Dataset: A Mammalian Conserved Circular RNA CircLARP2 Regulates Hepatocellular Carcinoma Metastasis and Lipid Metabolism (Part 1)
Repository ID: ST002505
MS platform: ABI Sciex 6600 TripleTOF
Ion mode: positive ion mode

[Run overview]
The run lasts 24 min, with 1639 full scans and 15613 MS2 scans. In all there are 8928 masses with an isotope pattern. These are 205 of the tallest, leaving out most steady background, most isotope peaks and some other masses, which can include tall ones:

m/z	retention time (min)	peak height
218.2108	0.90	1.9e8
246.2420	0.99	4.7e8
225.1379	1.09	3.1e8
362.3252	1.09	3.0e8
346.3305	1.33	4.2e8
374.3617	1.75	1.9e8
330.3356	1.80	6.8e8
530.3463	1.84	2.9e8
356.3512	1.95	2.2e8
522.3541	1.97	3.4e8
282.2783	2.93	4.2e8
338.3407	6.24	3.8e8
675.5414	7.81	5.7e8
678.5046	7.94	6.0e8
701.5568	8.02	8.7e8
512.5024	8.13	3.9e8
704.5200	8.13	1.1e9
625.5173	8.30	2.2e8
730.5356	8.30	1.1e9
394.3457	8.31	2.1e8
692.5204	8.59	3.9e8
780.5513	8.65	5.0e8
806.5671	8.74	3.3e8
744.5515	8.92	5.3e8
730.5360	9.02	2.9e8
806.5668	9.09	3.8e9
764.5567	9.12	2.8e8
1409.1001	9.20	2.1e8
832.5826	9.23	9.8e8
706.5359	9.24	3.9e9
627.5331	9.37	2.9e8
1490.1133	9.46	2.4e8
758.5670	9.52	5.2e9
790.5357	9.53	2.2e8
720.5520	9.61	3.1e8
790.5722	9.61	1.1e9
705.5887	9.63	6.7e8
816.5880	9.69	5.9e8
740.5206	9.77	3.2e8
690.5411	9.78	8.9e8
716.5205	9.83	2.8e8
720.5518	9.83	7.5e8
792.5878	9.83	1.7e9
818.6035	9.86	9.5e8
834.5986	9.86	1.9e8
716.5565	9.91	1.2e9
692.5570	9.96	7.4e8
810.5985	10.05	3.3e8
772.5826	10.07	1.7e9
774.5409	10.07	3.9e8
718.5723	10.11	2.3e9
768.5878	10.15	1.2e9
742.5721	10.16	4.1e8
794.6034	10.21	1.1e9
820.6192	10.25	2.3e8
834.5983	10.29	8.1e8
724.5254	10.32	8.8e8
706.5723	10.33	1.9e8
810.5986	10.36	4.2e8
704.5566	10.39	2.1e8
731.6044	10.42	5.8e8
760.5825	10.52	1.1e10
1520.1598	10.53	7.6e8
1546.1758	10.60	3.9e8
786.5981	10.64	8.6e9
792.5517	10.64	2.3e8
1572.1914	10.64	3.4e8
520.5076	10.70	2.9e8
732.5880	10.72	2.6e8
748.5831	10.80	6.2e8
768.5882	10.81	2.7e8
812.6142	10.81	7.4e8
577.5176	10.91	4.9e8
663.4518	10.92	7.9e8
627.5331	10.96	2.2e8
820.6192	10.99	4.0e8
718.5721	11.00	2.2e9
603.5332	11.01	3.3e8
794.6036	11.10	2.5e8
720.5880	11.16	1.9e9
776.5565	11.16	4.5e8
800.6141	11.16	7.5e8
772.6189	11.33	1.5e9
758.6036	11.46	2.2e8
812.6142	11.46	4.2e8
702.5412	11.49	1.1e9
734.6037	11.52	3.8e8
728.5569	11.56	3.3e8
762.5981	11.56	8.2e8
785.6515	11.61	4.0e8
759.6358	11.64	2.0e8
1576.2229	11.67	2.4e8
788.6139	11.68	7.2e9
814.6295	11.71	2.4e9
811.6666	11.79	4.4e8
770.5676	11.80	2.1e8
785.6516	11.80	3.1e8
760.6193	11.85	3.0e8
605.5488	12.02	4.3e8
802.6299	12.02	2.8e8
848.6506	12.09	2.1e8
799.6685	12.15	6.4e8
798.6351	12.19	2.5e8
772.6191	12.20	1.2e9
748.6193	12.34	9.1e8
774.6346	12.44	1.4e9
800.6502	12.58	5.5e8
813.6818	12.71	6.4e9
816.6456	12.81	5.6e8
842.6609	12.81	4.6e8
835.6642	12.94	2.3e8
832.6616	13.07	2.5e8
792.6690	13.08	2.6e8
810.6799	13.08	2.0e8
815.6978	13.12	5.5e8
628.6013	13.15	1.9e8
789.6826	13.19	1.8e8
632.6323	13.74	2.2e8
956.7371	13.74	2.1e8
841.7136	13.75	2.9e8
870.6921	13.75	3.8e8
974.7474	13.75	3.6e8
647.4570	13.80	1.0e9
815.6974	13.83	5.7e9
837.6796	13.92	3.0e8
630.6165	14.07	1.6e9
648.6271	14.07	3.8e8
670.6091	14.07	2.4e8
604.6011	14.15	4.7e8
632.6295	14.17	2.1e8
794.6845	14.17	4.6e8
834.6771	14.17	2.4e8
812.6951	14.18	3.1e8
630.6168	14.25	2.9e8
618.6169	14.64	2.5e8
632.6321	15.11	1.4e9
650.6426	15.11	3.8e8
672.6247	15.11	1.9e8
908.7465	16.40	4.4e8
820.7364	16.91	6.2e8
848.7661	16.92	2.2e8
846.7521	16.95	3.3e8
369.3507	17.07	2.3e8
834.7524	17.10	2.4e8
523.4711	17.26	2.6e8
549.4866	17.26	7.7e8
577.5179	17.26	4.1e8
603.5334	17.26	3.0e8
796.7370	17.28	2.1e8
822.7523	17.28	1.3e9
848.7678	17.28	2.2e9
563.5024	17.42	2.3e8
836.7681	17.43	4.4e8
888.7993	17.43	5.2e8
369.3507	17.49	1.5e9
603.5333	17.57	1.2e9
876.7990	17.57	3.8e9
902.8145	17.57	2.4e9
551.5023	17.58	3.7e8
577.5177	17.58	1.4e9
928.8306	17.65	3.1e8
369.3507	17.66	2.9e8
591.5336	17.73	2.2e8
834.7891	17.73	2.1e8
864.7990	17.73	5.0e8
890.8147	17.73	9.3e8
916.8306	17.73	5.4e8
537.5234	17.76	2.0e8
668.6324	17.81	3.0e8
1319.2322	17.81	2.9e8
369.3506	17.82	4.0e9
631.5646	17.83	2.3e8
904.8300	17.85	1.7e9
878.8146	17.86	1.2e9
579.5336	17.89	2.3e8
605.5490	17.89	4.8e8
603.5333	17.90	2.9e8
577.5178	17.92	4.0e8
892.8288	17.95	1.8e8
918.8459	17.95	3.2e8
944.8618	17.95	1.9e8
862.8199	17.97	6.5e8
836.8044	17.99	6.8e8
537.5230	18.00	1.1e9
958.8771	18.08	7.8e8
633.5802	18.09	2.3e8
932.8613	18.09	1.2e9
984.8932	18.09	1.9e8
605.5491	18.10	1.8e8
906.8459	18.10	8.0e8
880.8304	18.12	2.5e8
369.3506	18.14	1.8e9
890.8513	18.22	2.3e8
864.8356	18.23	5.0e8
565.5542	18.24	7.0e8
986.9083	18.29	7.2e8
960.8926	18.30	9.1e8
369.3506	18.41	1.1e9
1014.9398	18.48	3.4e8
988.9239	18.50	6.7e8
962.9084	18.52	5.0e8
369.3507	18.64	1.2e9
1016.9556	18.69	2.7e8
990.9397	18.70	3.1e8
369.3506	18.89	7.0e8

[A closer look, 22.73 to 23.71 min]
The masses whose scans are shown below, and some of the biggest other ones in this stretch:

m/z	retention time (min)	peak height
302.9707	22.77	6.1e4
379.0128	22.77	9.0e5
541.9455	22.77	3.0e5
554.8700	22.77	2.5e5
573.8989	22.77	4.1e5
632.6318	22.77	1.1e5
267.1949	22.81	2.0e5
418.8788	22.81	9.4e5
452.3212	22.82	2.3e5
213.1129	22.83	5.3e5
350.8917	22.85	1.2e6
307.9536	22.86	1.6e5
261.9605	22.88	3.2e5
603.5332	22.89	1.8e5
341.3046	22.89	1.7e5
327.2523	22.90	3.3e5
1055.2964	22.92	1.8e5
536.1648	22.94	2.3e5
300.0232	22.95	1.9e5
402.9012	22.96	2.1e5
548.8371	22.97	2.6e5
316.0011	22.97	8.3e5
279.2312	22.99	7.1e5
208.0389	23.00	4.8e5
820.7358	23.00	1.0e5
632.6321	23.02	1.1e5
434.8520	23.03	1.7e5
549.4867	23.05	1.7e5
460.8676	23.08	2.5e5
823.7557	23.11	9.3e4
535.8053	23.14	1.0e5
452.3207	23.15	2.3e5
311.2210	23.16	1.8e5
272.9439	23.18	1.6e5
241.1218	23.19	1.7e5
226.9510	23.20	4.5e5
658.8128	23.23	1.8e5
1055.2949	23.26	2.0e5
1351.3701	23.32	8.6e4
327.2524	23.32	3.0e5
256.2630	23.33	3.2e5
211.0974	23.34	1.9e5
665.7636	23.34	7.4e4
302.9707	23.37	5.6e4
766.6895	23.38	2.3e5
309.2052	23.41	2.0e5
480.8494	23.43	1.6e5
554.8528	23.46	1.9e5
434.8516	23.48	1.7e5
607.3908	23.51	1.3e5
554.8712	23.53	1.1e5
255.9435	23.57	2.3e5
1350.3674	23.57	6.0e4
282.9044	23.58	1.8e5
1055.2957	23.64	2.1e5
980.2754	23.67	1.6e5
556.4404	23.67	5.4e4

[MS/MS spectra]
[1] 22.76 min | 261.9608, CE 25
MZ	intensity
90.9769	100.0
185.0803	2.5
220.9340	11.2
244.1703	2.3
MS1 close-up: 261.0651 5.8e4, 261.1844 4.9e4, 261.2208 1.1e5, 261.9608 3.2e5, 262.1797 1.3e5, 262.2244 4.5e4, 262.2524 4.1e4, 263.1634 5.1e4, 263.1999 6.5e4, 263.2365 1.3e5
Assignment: Reads as inorganic or metal-containing ion. (p = 0.80)

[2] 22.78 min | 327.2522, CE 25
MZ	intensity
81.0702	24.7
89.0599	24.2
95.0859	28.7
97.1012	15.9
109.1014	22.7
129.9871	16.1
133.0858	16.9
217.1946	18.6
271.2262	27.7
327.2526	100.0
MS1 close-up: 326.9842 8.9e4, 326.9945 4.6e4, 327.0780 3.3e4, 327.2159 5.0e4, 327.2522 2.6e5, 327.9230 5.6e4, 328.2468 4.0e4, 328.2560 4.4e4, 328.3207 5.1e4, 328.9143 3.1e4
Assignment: A weak lead: MG 16:2, C19H34O4, [M+H]+. (p = 0.63).
Fragment ions: m/z 81.0702 C6H9+; m/z 95.0859 C7H11+; m/z 97.1012 C7H13+; m/z 109.1014 C8H13+; m/z 217.1946 C16H25+; m/z 271.2262 C16H31O3+ loss of C3H4O; m/z 327.2526 C19H35O4+ precursor

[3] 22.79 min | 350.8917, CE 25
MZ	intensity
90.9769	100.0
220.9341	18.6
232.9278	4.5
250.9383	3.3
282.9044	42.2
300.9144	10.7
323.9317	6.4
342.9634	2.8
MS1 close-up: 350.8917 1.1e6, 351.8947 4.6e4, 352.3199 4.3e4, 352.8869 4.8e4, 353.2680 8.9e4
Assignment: Reads as inorganic or metal-containing ion. (p = 0.80)

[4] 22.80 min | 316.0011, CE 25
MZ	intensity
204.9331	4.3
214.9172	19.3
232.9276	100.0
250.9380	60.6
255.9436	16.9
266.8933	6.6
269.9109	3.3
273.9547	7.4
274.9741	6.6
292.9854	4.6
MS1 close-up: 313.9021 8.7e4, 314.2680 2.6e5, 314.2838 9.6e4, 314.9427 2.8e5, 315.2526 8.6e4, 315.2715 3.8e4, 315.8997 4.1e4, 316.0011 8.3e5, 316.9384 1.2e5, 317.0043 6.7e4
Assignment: Reads as inorganic or metal-containing ion. (p = 0.80)

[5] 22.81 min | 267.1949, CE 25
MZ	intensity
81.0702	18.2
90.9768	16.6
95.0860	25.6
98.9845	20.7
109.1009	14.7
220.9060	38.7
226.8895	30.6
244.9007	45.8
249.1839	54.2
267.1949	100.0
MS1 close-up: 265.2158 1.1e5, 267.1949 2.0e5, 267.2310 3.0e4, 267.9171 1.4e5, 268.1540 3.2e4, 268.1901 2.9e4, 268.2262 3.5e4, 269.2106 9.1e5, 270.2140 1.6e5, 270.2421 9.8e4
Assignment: The ion is C16H27O3+. (p = 0.94).
Fragment ions: m/z 81.0702 C6H9+; m/z 95.0860 C7H11+; m/z 109.1009 C8H13+; m/z 267.1949 C16H27O3+ precursor

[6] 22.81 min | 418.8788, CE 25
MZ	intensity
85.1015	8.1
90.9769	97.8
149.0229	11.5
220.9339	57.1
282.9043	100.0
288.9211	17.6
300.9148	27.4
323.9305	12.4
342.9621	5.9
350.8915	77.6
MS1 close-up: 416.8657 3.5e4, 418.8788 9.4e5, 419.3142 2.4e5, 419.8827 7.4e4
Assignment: Reads as inorganic or metal-containing ion. (p = 0.80)

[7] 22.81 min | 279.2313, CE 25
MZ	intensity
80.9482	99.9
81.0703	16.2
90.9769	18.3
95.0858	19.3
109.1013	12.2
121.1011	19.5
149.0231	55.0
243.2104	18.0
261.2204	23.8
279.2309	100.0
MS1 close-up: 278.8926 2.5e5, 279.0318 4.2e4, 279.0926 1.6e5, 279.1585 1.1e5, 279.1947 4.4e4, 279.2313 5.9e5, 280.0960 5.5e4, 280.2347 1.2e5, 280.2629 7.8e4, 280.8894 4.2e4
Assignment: The ion is C18H31O2+. The spectrum may be mixed.

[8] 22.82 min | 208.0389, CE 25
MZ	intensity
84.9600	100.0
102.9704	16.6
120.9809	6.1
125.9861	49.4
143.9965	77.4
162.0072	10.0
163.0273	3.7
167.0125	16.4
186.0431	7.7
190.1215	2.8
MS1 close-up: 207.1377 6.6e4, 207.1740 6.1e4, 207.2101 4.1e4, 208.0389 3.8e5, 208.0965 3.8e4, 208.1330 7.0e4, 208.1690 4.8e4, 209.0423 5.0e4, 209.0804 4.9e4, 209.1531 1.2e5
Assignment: Reads as calcium adduct ion (CaC7H10N3O2+). (p = 0.60)

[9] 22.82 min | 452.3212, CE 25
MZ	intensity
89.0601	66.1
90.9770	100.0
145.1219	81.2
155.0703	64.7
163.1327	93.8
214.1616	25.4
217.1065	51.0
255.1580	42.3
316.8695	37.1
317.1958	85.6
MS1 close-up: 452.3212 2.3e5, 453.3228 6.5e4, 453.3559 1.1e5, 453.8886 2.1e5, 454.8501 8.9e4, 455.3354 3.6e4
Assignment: The ion is C22H46NO8+. Much of the strong signal is not assigned to this ion.

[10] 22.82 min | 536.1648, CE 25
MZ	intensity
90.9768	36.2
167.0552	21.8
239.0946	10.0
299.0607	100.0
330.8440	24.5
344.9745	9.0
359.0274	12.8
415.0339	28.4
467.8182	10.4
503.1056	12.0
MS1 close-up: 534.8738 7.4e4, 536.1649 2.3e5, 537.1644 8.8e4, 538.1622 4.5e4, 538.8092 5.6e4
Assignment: Reads as siloxane background ion. (p = 0.95)

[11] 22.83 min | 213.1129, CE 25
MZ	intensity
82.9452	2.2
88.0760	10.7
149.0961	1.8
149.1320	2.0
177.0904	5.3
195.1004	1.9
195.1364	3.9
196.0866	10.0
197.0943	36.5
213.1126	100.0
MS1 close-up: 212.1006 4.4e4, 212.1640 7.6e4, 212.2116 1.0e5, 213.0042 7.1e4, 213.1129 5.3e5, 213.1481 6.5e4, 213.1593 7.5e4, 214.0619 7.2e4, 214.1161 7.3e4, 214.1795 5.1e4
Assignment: C12H13N4+; most likely C12H12N4 as [M+H]+. No structure assigned. (p = 0.86).
Ranked candidates for C12H12N4 [M+H]+: carbazole-3,6,9-triamine, Nc1ccc2c(c1)c1cc(N)ccc1n2N, p=0.12; carbazole-2,7,9-triamine, Nc1ccc2c3ccc(N)cc3n(N)c2c1, p=0.10; 5,10-dihydrophenazine-2,8-diamine, Nc1ccc2c(c1)Nc1cc(N)ccc1N2, p=0.05; biphenylene-2,3,6,7-tetramine, Nc1cc2c(cc1N)-c1cc(N)c(N)cc1-2, p=0.05; something else, p=0.68
Fragment ions: m/z 196.0866 C12H10N3+ loss of NH3; m/z 197.0943 C12H11N3+•; m/z 213.1126 C12H13N4+ precursor

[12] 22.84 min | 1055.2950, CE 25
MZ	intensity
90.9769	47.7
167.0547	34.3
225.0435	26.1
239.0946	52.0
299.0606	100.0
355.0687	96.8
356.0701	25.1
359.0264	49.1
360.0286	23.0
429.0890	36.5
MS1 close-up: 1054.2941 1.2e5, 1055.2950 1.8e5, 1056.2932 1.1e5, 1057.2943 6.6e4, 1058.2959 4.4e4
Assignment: Reads as siloxane background ion. (p = 0.95)

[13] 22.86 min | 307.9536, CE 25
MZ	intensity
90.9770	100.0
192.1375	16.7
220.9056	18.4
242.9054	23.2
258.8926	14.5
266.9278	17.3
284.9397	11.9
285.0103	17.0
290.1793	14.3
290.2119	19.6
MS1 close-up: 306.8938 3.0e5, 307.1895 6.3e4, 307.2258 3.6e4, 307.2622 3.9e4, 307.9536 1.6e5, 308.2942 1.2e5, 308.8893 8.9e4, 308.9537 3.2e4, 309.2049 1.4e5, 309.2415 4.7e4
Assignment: Reads as inorganic or metal-containing ion. (p = 0.80)

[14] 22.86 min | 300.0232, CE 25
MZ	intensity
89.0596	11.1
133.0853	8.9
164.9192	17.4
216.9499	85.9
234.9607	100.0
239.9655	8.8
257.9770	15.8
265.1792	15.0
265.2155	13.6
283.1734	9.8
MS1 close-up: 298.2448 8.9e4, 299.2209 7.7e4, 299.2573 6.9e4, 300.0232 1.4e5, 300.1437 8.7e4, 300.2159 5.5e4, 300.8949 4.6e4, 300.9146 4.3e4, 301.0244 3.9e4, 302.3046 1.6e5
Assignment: Low-mass fragments fit 89.0596 C4H9O2+. No confident formula. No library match. The spectrum may be mixed.

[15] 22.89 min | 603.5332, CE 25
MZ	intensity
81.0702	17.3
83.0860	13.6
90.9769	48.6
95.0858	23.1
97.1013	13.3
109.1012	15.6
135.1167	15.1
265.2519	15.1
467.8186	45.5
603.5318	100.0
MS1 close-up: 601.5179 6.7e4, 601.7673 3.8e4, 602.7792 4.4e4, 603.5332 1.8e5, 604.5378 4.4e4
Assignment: Tentative composition C39H71O4+.

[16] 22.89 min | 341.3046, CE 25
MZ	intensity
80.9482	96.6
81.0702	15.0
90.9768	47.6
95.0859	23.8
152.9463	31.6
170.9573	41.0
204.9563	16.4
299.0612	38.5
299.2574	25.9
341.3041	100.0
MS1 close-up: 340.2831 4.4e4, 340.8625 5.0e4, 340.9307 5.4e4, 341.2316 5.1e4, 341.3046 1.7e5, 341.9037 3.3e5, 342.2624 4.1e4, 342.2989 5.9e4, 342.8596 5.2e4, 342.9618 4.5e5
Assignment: Tentative composition C21H41O3+. This spectrum alone may not be enough to confirm it. Much of the strong signal is not assigned to this ion. The spectrum may be mixed.

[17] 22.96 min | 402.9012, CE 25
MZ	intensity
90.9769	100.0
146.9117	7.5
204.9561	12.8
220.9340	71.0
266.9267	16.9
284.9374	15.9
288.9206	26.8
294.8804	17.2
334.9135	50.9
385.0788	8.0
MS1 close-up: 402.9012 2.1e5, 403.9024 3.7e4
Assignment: Reads as inorganic or metal-containing ion. (p = 0.80)

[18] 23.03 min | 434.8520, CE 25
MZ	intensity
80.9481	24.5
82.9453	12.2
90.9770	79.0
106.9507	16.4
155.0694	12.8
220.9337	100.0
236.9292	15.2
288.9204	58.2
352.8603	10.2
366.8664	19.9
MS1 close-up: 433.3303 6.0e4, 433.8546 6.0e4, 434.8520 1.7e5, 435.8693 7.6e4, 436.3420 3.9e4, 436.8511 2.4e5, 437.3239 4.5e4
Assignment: No confident formula. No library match.

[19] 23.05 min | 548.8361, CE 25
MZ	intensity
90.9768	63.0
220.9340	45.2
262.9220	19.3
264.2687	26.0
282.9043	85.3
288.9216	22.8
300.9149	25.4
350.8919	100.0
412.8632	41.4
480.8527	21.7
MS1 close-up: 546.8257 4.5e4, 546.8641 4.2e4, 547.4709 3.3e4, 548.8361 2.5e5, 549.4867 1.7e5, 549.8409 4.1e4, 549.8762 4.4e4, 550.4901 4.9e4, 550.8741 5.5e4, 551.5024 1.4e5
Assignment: Reads as inorganic or metal-containing ion. (p = 0.80)

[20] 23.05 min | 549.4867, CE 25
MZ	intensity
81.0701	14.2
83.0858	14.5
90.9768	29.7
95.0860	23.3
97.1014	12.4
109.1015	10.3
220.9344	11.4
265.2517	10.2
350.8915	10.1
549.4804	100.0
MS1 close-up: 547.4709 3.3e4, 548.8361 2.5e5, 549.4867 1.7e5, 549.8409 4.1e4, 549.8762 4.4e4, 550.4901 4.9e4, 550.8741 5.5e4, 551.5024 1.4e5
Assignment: Low-mass fragments fit 109.1015 C8H13+, 97.1014 C7H13+, 95.0860 C7H11+, 83.0858 C6H11+, 81.0701 C6H9+. No confident formula. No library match.

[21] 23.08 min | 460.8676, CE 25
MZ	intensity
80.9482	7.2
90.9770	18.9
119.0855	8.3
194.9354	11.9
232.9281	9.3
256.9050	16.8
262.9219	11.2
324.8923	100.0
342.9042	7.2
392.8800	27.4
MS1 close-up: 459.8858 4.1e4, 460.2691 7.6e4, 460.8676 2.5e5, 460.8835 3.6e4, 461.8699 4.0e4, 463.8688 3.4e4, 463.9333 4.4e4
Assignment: Reads as inorganic or metal-containing ion. (p = 0.80)

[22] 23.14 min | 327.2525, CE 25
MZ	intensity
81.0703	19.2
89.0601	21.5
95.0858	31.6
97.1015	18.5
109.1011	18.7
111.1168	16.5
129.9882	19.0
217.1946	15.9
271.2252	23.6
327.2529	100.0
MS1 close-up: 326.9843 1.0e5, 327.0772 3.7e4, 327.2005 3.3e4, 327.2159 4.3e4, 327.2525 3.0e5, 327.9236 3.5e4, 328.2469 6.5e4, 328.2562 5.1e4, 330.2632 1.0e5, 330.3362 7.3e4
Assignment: A weak lead: MG 16:2, C19H34O4, [M+H]+. (p = 0.63).
Fragment ions: m/z 81.0703 C6H9+; m/z 95.0858 C7H11+; m/z 97.1015 C7H13+; m/z 109.1011 C8H13+; m/z 111.1168 C8H15+; m/z 217.1946 C16H25+; m/z 327.2529 C19H35O4+ precursor

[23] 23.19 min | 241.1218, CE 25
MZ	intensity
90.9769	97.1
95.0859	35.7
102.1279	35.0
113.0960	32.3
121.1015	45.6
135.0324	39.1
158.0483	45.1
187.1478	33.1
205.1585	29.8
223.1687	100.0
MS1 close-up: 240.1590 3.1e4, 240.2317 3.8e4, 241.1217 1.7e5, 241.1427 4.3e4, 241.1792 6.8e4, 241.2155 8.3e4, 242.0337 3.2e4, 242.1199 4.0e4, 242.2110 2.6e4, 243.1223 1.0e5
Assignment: Low-mass fragments fit 121.1015 C9H13+, 113.0960 C7H13O+, 102.1279 C6H16N+, 95.0859 C7H11+. No confident formula. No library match. The spectrum may be mixed.

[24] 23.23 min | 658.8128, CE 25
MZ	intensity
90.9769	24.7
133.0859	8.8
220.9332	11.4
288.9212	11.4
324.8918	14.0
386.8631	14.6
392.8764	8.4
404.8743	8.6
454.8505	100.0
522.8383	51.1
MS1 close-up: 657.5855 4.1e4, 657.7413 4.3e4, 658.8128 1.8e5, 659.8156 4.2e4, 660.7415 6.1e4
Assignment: Reads as inorganic or metal-containing ion. (p = 0.80)

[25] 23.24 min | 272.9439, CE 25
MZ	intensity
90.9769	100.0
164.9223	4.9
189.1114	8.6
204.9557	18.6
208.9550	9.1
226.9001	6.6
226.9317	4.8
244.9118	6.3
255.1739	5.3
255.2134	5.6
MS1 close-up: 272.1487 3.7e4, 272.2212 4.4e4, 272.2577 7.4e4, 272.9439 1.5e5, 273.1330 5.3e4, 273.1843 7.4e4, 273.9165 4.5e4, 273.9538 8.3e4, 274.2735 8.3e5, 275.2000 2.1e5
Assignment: Reads as inorganic or metal-containing ion. (p = 0.80)

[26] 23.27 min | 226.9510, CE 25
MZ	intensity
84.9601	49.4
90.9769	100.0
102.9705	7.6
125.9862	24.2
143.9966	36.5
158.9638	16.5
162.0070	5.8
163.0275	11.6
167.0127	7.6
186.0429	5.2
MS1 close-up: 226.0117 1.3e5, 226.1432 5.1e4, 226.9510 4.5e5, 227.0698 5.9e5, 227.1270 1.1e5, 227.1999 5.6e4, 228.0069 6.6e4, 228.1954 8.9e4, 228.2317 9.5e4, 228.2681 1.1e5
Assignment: Reads as salt cluster ion. (p = 0.80) The spectrum may be mixed.

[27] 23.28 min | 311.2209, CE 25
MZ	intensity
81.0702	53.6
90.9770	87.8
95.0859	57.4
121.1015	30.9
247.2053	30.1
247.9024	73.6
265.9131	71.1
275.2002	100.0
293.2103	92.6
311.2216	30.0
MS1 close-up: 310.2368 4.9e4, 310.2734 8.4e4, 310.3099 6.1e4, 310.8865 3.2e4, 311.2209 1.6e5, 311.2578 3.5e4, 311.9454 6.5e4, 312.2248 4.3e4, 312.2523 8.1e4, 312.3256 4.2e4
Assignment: The ion is C18H31O4+. (p = 0.97).
Fragment ions: m/z 81.0702 C6H9+; m/z 95.0859 C7H11+; m/z 121.1015 C9H13+; m/z 247.2053 C17H27O+ loss of CH2O2 + H2O; m/z 275.2002 C18H27O2+ loss of 2 H2O; m/z 293.2103 C18H29O3+ loss of H2O; m/z 311.2216 C18H31O4+ precursor

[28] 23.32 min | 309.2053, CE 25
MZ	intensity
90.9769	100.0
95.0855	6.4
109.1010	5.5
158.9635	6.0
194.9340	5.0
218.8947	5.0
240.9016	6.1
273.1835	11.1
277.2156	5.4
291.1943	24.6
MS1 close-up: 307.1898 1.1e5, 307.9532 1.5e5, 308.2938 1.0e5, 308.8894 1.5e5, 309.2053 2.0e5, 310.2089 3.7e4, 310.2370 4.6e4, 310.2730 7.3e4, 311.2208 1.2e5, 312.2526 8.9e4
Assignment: Tentative composition C18H29O4+. This ion alone may not settle the call. Much of the strong signal is not assigned to this ion.

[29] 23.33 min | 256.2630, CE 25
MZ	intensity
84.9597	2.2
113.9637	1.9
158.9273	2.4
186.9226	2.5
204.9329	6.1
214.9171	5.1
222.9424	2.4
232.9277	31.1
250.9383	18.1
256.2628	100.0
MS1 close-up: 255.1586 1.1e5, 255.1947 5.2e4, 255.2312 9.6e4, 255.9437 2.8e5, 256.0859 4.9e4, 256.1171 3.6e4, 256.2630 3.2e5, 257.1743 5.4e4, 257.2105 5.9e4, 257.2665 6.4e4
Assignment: The ion is C16H34NO+. This ion alone may not settle the call. The spectrum may be mixed.

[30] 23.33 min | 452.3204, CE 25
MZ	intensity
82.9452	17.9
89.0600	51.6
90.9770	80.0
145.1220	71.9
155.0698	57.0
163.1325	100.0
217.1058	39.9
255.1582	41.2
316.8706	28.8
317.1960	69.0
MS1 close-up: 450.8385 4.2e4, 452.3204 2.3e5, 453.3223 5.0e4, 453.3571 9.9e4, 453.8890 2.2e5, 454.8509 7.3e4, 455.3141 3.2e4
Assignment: Likely Bis[2-(2-butoxyethoxy)ethyl] hexandioate, CCCCOCCOCCOC(=O)CCCCC(=O)OCCOCCOCCCC or a close isomer (C22H42O8, [M+NH4]+).

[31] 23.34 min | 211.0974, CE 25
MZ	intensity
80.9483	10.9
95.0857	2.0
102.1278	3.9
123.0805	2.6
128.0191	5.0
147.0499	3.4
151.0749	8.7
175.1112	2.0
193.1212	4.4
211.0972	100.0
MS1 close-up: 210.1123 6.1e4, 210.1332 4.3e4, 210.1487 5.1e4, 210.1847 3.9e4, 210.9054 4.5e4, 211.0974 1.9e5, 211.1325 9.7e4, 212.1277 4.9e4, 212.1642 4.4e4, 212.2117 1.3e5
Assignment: Tentative composition C11H15O4+.

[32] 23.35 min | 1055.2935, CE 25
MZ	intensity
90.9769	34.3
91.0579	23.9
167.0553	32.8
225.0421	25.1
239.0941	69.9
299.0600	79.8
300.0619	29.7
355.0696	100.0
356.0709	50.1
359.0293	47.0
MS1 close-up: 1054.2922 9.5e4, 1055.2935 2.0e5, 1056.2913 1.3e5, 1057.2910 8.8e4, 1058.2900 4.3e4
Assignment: Reads as siloxane background ion. (p = 0.95)

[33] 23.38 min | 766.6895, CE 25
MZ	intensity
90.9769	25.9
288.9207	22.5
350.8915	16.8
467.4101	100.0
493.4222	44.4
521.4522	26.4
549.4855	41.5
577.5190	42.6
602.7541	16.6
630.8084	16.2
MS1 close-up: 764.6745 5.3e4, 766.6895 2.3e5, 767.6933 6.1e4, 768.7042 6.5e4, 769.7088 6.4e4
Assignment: The ion is C47H92NO6+. This scan alone may not settle the call.

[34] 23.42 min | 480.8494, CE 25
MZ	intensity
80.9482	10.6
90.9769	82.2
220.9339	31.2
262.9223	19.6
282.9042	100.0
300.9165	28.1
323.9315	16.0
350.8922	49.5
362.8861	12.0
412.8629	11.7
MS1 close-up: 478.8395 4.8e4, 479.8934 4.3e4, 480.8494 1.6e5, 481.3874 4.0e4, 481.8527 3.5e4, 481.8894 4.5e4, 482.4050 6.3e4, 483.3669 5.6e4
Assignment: Reads as inorganic or metal-containing ion. (p = 0.80)

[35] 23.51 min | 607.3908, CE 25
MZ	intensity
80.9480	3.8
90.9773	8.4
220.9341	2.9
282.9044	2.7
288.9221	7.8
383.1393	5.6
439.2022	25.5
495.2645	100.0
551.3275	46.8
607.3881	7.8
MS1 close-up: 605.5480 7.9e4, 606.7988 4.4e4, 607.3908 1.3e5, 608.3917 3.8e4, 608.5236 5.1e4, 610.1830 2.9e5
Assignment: C38H56O4P+; most likely C38H55O4P as [M+H]+. No structure assigned.

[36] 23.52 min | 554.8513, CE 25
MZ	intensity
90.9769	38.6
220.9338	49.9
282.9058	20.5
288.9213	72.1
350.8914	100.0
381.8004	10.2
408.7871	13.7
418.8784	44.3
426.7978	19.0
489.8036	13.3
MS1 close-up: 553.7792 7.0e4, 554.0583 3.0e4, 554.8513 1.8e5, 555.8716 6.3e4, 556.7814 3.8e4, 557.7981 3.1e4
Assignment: Reads as inorganic or metal-containing ion. (p = 0.80)

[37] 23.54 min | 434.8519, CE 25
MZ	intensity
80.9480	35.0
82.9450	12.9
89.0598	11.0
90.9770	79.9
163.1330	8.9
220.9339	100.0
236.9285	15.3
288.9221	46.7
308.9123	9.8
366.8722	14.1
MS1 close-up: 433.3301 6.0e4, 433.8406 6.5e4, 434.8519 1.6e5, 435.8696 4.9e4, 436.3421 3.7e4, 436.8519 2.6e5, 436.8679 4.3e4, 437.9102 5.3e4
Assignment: Low-mass fragments fit 163.1330 C8H19O3+, 89.0598 C4H9O2+. No confident formula. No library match.

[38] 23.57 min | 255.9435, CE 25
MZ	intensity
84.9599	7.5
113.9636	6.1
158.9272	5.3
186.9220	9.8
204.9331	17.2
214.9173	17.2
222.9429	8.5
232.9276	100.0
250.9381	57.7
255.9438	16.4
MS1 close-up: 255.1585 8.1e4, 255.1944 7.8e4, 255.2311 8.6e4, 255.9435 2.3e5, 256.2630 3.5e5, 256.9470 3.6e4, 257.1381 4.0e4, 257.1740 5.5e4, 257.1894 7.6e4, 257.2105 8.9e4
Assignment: Reads as inorganic or metal-containing ion. (p = 0.80) The spectrum may be mixed.

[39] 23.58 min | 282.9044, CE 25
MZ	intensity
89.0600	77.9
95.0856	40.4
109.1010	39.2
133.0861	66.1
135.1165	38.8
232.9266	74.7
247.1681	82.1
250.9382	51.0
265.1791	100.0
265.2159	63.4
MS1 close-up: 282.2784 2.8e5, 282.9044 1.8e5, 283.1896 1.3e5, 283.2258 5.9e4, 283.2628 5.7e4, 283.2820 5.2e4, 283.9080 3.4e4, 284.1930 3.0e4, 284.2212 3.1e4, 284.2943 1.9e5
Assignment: No confident formula. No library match. The spectrum may be mixed.

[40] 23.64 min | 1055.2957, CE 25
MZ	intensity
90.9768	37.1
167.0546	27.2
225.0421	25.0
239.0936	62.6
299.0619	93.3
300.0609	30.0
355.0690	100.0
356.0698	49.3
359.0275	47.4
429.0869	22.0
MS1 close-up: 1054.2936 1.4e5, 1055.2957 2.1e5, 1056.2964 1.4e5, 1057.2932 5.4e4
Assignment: Reads as siloxane background ion. (p = 0.95)

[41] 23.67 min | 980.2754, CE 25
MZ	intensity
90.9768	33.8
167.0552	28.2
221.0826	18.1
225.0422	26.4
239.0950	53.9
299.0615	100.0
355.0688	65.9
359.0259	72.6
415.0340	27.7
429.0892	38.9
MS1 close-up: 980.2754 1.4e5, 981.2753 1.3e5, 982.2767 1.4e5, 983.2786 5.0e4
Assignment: Reads as siloxane background ion. (p = 0.95)

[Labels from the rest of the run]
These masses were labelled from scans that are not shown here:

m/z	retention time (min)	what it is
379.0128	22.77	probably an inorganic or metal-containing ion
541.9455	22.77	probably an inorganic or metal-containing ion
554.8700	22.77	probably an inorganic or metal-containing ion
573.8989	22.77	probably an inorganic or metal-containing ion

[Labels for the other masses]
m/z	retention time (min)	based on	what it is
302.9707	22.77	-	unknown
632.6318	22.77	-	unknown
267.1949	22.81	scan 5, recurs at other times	C16H27O3+ (perhaps background, or a peak's tail)
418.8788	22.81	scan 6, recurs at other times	probably an inorganic or metal-containing ion (perhaps background, or a peak's tail)
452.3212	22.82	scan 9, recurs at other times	probably C22H46NO8+ (the spectrum may be mixed) (perhaps background, or a peak's tail)
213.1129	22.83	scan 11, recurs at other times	probably C12H12N4 [M+H]+ (perhaps background, or a peak's tail)
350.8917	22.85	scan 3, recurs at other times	probably an inorganic or metal-containing ion (perhaps background, or a peak's tail)
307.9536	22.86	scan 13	probably an inorganic or metal-containing ion
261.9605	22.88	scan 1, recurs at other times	probably an inorganic or metal-containing ion (perhaps background, or a peak's tail)
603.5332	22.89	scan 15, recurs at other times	tentatively C39H71O4+ (perhaps background, or a peak's tail)
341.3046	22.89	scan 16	tentatively C21H41O3+ (the spectrum may be mixed)
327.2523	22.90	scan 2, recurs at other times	tentatively MG 16:2, C19H34O4 [M+H]+ (perhaps background, or a peak's tail)
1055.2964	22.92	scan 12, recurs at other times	probably a siloxane background ion (perhaps background, or a peak's tail)
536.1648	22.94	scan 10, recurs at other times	probably a siloxane background ion (perhaps background, or a peak's tail)
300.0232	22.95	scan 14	unknown
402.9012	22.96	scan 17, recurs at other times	probably an inorganic or metal-containing ion (perhaps background, or a peak's tail)
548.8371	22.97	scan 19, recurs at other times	probably an inorganic or metal-containing ion (perhaps background, or a peak's tail)
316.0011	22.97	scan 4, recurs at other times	probably an inorganic or metal-containing ion (perhaps background, or a peak's tail)
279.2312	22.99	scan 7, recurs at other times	probably C18H31O2+ (the spectrum may be mixed) (perhaps background, or a peak's tail)
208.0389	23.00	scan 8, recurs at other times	probably a calcium adduct ion (perhaps background, or a peak's tail)
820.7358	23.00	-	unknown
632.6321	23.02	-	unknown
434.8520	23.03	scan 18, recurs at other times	unknown (perhaps background, or a peak's tail)
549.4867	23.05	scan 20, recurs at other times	unknown (perhaps background, or a peak's tail)
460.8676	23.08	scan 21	probably an inorganic or metal-containing ion
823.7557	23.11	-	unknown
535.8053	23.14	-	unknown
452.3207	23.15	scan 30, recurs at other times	likely Bis[2-(2-butoxyethoxy)ethyl] hexandioate or an isomer, C22H42O8 [M+NH4]+, usually a lab contaminant (perhaps background, or a peak's tail)
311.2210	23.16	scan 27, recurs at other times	C18H31O4+ (perhaps background, or a peak's tail)
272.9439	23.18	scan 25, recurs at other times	probably an inorganic or metal-containing ion (perhaps background, or a peak's tail)
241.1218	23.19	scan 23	unknown
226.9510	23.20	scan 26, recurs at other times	probably a salt cluster ion (perhaps background, or a peak's tail)
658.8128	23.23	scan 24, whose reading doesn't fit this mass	unknown
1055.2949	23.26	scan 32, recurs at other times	probably a siloxane background ion (perhaps background, or a peak's tail)
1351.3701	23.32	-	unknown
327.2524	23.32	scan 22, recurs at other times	tentatively MG 16:2, C19H34O4 [M+H]+ (perhaps background, or a peak's tail)
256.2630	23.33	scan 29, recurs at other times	probably C16H34NO+ (the spectrum may be mixed) (perhaps background, or a peak's tail)
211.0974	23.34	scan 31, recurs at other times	tentatively C11H15O4+ (perhaps background, or a peak's tail)
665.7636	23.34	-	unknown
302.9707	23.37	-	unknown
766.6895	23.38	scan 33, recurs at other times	probably C47H92NO6+ (perhaps background, or a peak's tail)
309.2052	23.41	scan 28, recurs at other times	tentatively C18H29O4+ (the spectrum may be mixed) (perhaps background, or a peak's tail)
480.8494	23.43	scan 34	probably an inorganic or metal-containing ion
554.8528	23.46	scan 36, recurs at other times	probably an inorganic or metal-containing ion (perhaps background, or a peak's tail)
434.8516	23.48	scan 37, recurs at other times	unknown (perhaps background, or a peak's tail)
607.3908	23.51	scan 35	probably C38H55O4P [M+H]+
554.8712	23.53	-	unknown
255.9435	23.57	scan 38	probably an inorganic or metal-containing ion
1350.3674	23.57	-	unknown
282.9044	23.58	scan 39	unknown
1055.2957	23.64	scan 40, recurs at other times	probably a siloxane background ion (perhaps background, or a peak's tail)
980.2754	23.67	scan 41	probably a siloxane background ion
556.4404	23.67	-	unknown